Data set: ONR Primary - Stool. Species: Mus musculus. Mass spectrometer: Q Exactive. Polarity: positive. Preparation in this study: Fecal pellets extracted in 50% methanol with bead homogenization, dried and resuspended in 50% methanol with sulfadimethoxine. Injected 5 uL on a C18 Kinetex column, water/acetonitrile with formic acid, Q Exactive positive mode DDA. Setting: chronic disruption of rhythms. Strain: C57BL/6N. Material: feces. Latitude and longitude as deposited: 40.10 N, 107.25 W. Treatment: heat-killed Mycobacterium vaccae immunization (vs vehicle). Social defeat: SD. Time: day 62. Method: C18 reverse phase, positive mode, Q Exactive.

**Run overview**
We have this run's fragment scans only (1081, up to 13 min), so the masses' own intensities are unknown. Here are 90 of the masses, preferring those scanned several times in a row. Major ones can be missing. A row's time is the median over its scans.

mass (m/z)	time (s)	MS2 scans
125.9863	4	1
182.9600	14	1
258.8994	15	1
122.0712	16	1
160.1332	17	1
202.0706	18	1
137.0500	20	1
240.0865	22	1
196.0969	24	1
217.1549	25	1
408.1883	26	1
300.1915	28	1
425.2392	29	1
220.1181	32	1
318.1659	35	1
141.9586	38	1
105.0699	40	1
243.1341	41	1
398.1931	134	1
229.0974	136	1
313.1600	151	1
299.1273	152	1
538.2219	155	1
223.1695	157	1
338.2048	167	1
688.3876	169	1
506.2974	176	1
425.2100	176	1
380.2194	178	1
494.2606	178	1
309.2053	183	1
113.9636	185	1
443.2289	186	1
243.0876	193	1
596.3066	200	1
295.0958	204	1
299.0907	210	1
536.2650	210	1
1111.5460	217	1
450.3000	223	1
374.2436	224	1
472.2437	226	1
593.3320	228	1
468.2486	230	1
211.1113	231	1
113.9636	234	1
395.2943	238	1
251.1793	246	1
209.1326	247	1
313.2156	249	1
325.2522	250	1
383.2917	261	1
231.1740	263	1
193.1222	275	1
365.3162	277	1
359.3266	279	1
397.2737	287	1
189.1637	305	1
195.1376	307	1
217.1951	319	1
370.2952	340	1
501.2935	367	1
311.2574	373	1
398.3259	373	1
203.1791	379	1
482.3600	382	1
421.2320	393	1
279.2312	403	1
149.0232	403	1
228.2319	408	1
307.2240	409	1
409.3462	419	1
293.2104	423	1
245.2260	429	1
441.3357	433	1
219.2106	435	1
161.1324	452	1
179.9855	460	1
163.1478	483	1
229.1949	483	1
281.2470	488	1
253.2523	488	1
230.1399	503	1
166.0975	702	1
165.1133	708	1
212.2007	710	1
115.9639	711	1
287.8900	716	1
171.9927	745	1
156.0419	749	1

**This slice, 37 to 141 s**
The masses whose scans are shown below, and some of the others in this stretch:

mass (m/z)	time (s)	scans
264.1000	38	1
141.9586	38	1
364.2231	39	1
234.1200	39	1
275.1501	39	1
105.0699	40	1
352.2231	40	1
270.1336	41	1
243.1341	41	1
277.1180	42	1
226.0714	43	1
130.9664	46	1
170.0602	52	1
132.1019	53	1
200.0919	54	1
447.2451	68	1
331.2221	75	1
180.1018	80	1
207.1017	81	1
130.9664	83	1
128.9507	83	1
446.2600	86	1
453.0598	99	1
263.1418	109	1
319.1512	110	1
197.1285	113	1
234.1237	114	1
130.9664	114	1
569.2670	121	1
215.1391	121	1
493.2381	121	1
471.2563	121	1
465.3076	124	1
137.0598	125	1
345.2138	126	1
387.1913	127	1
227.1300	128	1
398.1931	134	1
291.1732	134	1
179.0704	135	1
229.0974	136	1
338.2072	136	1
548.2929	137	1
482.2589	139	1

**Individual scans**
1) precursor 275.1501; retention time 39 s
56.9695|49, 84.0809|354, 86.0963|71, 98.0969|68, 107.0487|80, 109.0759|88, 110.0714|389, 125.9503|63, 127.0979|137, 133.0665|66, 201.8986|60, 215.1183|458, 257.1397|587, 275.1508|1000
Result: Composition C14H19N4O2+; not identified further. Estimated probability 0.97.
Peak formulas, by exact mass:
- m/z 275.1508 C14H19N4O2+ (precursor)
- m/z 257.1397 C14H17N4O+
- m/z 215.1183 C13H15N2O+
- m/z 127.0979 C5H11N4+
- m/z 110.0714 C5H8N3+
- m/z 109.0759 C6H9N2+
- m/z 107.0487 C7H7O+
- m/z 98.0969 C6H12N+
- m/z 86.0963 C5H12N+
- m/z 84.0809 C5H10N+

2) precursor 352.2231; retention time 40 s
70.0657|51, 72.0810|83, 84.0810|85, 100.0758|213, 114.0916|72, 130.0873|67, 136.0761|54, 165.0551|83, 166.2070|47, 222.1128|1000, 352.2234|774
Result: C18H30N3O4+; most likely C18H29N3O4 as [M+H]+. No structure assigned. Estimated probability 0.94.
Candidates for C18H29N3O4 [M+H]+, with the chance of each:
- CC(=O)NCCCCNCCCNC(=O)CCc1ccc(O)c(O)c1 (in silico), p=0.15
- CC(=O)NCCCNCCCCNC(=O)CCc1ccc(O)c(O)c1 (in silico), p=0.06
- none of these, p=0.79
Peak formulas, by exact mass:
- m/z 352.2234 C18H30N3O4+ (precursor)
- m/z 222.1128 C12H16NO3+
- m/z 165.0551 C9H9O3+
- m/z 136.0761 C8H10NO+
- m/z 130.0873 C6H12NO2+
- m/z 114.0916 C6H12NO+
- m/z 100.0758 C5H10NO+
- m/z 84.0810 C5H10N+
- m/z 72.0810 C4H10N+
- m/z 70.0657 C4H8N+

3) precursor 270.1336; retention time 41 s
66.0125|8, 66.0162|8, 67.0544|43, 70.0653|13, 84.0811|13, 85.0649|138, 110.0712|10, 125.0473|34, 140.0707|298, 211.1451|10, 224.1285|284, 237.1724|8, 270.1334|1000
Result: C13H20NO5+; most likely C13H19NO5 as [M+H]+. No structure assigned. Estimated probability 0.92.
Peak formulas, by exact mass:
- m/z 270.1334 C13H20NO5+ (precursor)
- m/z 224.1285 C12H18NO3+
- m/z 140.0707 C7H10NO2+
- m/z 125.0473 C6H7NO2+•
- m/z 85.0649 C5H9O+
- m/z 84.0811 C5H10N+
- m/z 70.0653 C4H8N+
- m/z 67.0544 C5H7+

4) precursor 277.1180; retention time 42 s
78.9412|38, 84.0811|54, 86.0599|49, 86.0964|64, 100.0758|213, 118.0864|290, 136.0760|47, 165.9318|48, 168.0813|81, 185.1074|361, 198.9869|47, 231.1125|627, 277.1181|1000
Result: C14H17N2O4+; most likely C14H16N2O4 as [M+H]+. No structure assigned. This scan alone may not settle the call. Estimated probability 0.80.
Peak formulas, by exact mass:
- m/z 277.1181 C14H17N2O4+ (precursor)
- m/z 231.1125 C13H15N2O2+
- m/z 185.1074 C12H13N2+
- m/z 168.0813 C12H10N+
- m/z 136.0760 C8H10NO+
- m/z 118.0864 C5H12NO2+
- m/z 100.0758 C5H10NO+
- m/z 86.0964 C5H12N+
- m/z 86.0599 C4H8NO+
- m/z 84.0811 C5H10N+

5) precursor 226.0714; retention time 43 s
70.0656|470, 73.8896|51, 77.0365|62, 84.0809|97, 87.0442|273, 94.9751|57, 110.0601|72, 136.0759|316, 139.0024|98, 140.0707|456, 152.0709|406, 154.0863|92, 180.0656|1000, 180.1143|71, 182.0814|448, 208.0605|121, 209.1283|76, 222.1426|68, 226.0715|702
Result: C10H12NO5+; most likely C10H11NO5 as [M+H]+. No structure assigned. Estimated probability 0.79.
Peak formulas, by exact mass:
- m/z 226.0715 C10H12NO5+ (precursor)
- m/z 208.0605 C10H10NO4+
- m/z 182.0814 C9H12NO3+
- m/z 180.0656 C9H10NO3+
- m/z 154.0863 C8H12NO2+
- m/z 152.0709 C8H10NO2+
- m/z 140.0707 C7H10NO2+
- m/z 136.0759 C8H10NO+
- m/z 110.0601 C6H8NO+
- m/z 87.0442 C4H7O2+
- m/z 70.0656 C4H8N+

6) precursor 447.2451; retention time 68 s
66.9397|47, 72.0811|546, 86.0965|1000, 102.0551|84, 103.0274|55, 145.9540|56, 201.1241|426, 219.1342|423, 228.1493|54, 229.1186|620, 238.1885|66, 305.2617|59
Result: C19H35N4O8+; most likely C19H34N4O8 as [M+H]+. No structure assigned. Estimated probability 0.99.
Candidates for C19H34N4O8 [M+H]+, with the chance of each:
- CCC(C)C(NC(=O)C(CCC(=O)O)NC(=O)C(N)C(C)C)C(=O)NC(CO)C(=O)O (in silico), p=0.16
- none of these, p=0.84
Peak formulas, by exact mass:
- m/z 229.1186 C10H17N2O4+
- m/z 228.1493 C14H18N3+
- m/z 219.1342 C9H19N2O4+
- m/z 201.1241 C9H17N2O3+
- m/z 102.0551 C4H8NO2+
- m/z 86.0965 C5H12N+
- m/z 72.0811 C4H10N+

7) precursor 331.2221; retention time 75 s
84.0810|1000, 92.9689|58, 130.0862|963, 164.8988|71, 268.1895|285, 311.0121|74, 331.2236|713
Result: C16H31N2O5+; most likely C16H30N2O5 as [M+H]+. No structure assigned. Estimated probability 0.96. Class: Carboxylic acids and derivatives.
Candidates for C16H30N2O5 [M+H]+, with the chance of each:
- NC(CCCCNC(=O)CCCCCCCCC(=O)O)C(=O)O (in silico), p=0.12
- NCCCCC(NC(=O)CCCCCCCCC(=O)O)C(=O)O (in silico), p=0.07
- none of these, p=0.81
Peak formulas, by exact mass:
- m/z 331.2236 C16H31N2O5+ (precursor)
- m/z 268.1895 C15H26NO3+
- m/z 130.0862 C6H12NO2+
- m/z 84.0810 C5H10N+

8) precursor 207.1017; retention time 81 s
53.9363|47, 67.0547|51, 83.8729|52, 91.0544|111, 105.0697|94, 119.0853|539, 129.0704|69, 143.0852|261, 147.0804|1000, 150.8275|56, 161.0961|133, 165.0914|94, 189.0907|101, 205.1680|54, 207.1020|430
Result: Composition C12H15O3+; not identified further. Estimated probability 1.00.
Peak formulas, by exact mass:
- m/z 207.1020 C12H15O3+ (precursor)
- m/z 189.0907 C12H13O2+
- m/z 165.0914 C10H13O2+
- m/z 161.0961 C11H13O+
- m/z 147.0804 C10H11O+
- m/z 143.0852 C11H11+
- m/z 129.0704 C10H9+
- m/z 119.0853 C9H11+
- m/z 105.0697 C8H9+
- m/z 91.0544 C7H7+
- m/z 67.0547 C5H7+

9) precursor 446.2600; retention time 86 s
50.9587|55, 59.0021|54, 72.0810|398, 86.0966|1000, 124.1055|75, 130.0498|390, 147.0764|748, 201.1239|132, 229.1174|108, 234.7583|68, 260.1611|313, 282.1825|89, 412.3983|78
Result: C19H36N5O7+; most likely C19H35N5O7 as [M+H]+. No structure assigned. Estimated probability 0.97.
Peak formulas, by exact mass:
- m/z 260.1611 C11H22N3O4+
- m/z 229.1174 C10H17N2O4+
- m/z 201.1239 C9H17N2O3+
- m/z 147.0764 C5H11N2O3+
- m/z 130.0498 C5H8NO3+
- m/z 86.0966 C5H12N+
- m/z 72.0810 C4H10N+

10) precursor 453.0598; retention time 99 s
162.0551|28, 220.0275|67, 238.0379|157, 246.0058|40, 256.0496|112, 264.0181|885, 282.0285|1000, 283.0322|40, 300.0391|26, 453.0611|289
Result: Ranked ion formulas (unconfirmed): C18H17N2O10S+, score 0.87. If right, neutral C18H16N2O10S, [M+H]+. Under C18H17N2O10S+: assigned product ions: 282.0285 C8H12NO8S+, 264.0181 C8H10NO7S+, 246.0058 C8H8NO6S+, 220.0275 C7H10NO5S+.

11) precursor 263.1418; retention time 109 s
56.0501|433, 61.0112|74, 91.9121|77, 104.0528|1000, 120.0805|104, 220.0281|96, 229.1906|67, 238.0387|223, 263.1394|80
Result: C11H23N2O3S+; most likely C11H22N2O3S as [M+H]+. No structure assigned. Estimated probability 0.94. Class: Carboxylic acids and derivatives.
Peak formulas, by exact mass:
- m/z 263.1394 C11H23N2O3S+ (precursor)
- m/z 120.0805 C8H10N+
- m/z 104.0528 C4H10NS+
- m/z 61.0112 C2H5S+
- m/z 56.0501 C3H6N+

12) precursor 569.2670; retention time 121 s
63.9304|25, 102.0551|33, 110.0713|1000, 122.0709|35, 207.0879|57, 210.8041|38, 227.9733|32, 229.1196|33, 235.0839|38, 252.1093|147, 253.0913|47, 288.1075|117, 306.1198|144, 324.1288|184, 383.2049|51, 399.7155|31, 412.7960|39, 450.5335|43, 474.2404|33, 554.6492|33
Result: C23H37N8O9+; most likely C23H36N8O9 as [M+H]+. No structure assigned. Estimated probability 0.97. Class: Polypeptides.
Candidates for C23H36N8O9 [M+H]+, with the chance of each:
- CC(C)CC(NC(=O)C(CC(N)=O)NC(=O)C(Cc1cnc[nH]1)NC(=O)C(CCC(=O)O)NC(=O)CN)C(=O)O (in silico), p=0.09
- CCC(C)C(NC(=O)C(CC(N)=O)NC(=O)C(Cc1cnc[nH]1)NC(=O)C(CCC(=O)O)NC(=O)CN)C(=O)O (in silico), p=0.03
- none of these, p=0.88
Peak formulas, by exact mass:
- m/z 288.1075 C12H18NO7+
- m/z 253.0913 C9H17O8+
- m/z 252.1093 C10H14N5O3+
- m/z 207.0879 C9H11N4O2+
- m/z 110.0713 C5H8N3+

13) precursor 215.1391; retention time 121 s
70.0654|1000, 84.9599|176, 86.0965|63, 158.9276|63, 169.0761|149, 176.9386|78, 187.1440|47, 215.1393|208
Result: C10H19N2O3+; most likely C10H18N2O3 as [M+H]+. No structure assigned. Estimated probability 0.96.
Candidates for C10H18N2O3 [M+H]+, with the chance of each:
- H-Pro-Val-OH, CC(C)C(NC(=O)C1CCCN1)C(=O)O, p=0.14
- none of these, p=0.86
Peak formulas, by exact mass:
- m/z 215.1393 C10H19N2O3+ (precursor)
- m/z 187.1440 C9H19N2O2+
- m/z 86.0965 C5H12N+
- m/z 70.0654 C4H8N+

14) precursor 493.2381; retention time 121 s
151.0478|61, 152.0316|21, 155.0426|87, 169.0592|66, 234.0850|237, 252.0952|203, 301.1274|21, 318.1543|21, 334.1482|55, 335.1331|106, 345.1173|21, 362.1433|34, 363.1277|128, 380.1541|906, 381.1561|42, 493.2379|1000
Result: C20H34N6NaO7+; most likely C20H34N6O7 as [M+Na]+. No structure assigned. Estimated probability 0.92.
Candidates for C20H34N6O7 [M+Na]+, with the chance of each:
- CCC(C)C(NC(=O)C(CCC(N)=O)NC(=O)C1CCCN1C(=O)C(N)CC(N)=O)C(=O)O (in silico), p=0.10
- none of these, p=0.90
Peak formulas, by exact mass:
- m/z 493.2379 C20H34N6NaO7+ (precursor)
- m/z 380.1541 C14H23N5NaO6+
- m/z 363.1277 C14H20N4NaO6+
- m/z 335.1331 C13H20N4NaO5+
- m/z 334.1482 C13H21N5NaO4+
- m/z 252.0952 C9H15N3NaO4+
- m/z 234.0850 C9H13N3NaO3+
- m/z 155.0426 C4H8N2NaO3+
- m/z 151.0478 C5H8N2NaO2+

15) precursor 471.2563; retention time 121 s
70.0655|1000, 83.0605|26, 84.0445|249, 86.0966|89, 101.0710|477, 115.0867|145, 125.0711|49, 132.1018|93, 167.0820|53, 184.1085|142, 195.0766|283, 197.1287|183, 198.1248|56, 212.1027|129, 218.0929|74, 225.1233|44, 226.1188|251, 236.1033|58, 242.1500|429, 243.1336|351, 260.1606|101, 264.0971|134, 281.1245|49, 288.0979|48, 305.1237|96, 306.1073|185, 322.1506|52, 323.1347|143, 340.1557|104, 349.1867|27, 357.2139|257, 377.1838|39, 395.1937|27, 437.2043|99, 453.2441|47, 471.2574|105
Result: Appears at about the same time as scan 14, and the two masses fit one molecule, C20H34N6O7, as [M+Na]+ there and [M+H]+ here. The ion is then C20H35N6O7+.
Candidates for C20H34N6O7 [M+H]+, with the chance of each:
- CC(C)CC(NC(=O)C(CCC(N)=O)NC(=O)C1CCCN1C(=O)C(N)CC(N)=O)C(=O)O (in silico), p=0.09
- CCC(C)C(NC(=O)C(CCC(N)=O)NC(=O)C1CCCN1C(=O)C(N)CC(N)=O)C(=O)O (in silico), p=0.04
- none of these, p=0.87
Peak formulas, by exact mass:
- m/z 471.2574 C20H35N6O7+ (precursor)
- m/z 453.2441 C20H33N6O6+
- m/z 357.2139 C16H29N4O5+
- m/z 323.1347 C14H19N4O5+
- m/z 322.1506 C14H20N5O4+
- m/z 281.1245 C12H17N4O4+
- m/z 264.0971 C12H14N3O4+
- m/z 260.1606 C11H22N3O4+
- m/z 243.1336 C11H19N2O4+
- m/z 242.1500 C11H20N3O3+
- m/z 236.1033 C11H14N3O3+
- m/z 226.1188 C10H16N3O3+
- m/z 225.1233 C11H17N2O3+
- m/z 218.0929 C11H12N3O2+
- m/z 212.1027 C9H14N3O3+
- m/z 197.1287 C10H17N2O2+
- m/z 195.0766 C9H11N2O3+
- m/z 184.1085 C8H14N3O2+
- m/z 167.0820 C8H11N2O2+
- m/z 132.1018 C6H14NO2+
- m/z 125.0711 C6H9N2O+
- m/z 115.0867 C5H11N2O+
- m/z 101.0710 C4H9N2O+
- m/z 86.0966 C5H12N+
- m/z 84.0445 C4H6NO+
- m/z 70.0655 C4H8N+

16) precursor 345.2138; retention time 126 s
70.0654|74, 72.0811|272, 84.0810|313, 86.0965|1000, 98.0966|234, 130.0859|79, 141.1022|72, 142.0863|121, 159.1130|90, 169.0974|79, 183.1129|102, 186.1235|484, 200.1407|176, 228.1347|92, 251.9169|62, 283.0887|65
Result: Tentatively Asn-Val-Ile, CCC(C)C(NC(=O)C(NC(=O)C(N)CC(N)=O)C(C)C)C(=O)O or a related isomer (C15H28N4O5, [M+H]+). Estimated probability 0.50.
Peak formulas, by exact mass:
- m/z 228.1347 C10H18N3O3+
- m/z 186.1235 C8H16N3O2+
- m/z 183.1129 C9H15N2O2+
- m/z 169.0974 C8H13N2O2+
- m/z 159.1130 C7H15N2O2+
- m/z 142.0863 C7H12NO2+
- m/z 141.1022 C7H13N2O+
- m/z 130.0859 C6H12NO2+
- m/z 98.0966 C6H12N+
- m/z 86.0965 C5H12N+
- m/z 84.0810 C5H10N+
- m/z 72.0811 C4H10N+
- m/z 70.0654 C4H8N+

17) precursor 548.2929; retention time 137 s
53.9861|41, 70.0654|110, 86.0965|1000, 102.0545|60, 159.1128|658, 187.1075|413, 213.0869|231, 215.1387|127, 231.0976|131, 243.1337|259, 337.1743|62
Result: C23H42N5O10+; most likely C23H41N5O10 as [M+H]+. No structure assigned. Estimated probability 0.90.
Candidates for C23H41N5O10 [M+H]+, with the chance of each:
- CC(C)CC(NC(=O)C(NC(=O)C(N)CO)C(C)C)C(=O)NC(CCC(=O)O)C(=O)NC(C(=O)O)C(C)O (in silico), p=0.14
- none of these, p=0.86
Peak formulas, by exact mass:
- m/z 243.1337 C11H19N2O4+
- m/z 231.0976 C9H15N2O5+
- m/z 215.1387 C10H19N2O3+
- m/z 213.0869 C9H13N2O4+
- m/z 187.1075 C8H15N2O3+
- m/z 159.1128 C7H15N2O2+
- m/z 102.0545 C4H8NO2+
- m/z 86.0965 C5H12N+
- m/z 70.0654 C4H8N+

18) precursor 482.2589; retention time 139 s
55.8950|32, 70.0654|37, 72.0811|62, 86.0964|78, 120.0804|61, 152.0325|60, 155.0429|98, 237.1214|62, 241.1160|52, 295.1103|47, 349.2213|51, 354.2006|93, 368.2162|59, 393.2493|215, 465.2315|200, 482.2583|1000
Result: C20H37N5NaO7+; most likely C20H37N5O7 as [M+Na]+. No structure assigned. Another ion of the same compound would help confirm this. Estimated probability 0.88.
Peak formulas, by exact mass:
- m/z 482.2583 C20H37N5NaO7+ (precursor)
- m/z 465.2315 C20H34N4NaO7+
- m/z 393.2493 C20H33N4O4+
- m/z 368.2162 C16H31N3NaO5+
- m/z 354.2006 C15H29N3NaO5+
- m/z 241.1160 C9H18N2NaO4+
- m/z 237.1214 C10H18N2NaO3+
- m/z 155.0429 C4H8N2NaO3+
- m/z 152.0325 C5H7NNaO3+
- m/z 120.0804 C8H10N+
- m/z 86.0964 C5H12N+
- m/z 72.0811 C4H10N+
- m/z 70.0654 C4H8N+

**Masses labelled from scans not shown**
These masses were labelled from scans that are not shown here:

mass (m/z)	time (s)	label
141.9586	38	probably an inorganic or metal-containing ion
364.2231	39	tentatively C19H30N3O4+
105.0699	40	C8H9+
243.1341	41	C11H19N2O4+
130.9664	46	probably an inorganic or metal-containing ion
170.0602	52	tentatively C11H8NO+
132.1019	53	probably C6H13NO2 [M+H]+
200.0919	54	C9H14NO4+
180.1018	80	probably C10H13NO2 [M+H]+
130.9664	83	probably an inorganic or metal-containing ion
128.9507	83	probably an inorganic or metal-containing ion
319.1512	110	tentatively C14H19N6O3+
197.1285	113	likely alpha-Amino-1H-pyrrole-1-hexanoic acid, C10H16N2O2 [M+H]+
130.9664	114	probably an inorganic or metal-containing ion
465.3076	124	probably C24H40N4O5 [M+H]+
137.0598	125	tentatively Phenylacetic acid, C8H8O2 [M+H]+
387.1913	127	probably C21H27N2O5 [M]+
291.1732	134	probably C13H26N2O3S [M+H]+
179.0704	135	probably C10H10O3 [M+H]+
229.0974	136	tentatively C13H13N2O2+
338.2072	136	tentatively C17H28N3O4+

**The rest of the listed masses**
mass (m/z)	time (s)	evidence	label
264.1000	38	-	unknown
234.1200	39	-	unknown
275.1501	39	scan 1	C14H19N4O2+
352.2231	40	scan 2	probably C18H29N3O4 [M+H]+
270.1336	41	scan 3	probably C13H19NO5 [M+H]+
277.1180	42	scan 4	probably C14H16N2O4 [M+H]+
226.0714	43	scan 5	probably C10H11NO5 [M+H]+
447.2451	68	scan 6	probably C19H34N4O8 [M+H]+
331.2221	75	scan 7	probably C16H30N2O5 [M+H]+
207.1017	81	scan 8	C12H15O3+
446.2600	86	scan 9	probably C19H35N5O7 [M+H]+
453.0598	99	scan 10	unknown
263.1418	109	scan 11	probably C11H22N2O3S [M+H]+
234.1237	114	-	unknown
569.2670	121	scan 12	probably C23H36N8O9 [M+H]+
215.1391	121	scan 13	probably C10H18N2O3 [M+H]+
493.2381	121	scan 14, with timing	probably [M+Na]+ of the molecule that gives 471.2563 (C20H34N6O7)
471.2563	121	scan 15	probably C20H34N6O7 [M+H]+
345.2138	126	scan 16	tentatively Asn-Val-Ile or an isomer, C15H28N4O5 [M+H]+
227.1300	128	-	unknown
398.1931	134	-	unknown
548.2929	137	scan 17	probably C23H41N5O10 [M+H]+
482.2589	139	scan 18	probably C20H37N5O7 [M+Na]+

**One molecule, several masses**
- At 121 s, 2 masses probably come from one molecule, C20H34N6O7: 471.2563 [M+H]+ and 493.2381 [M+Na]+.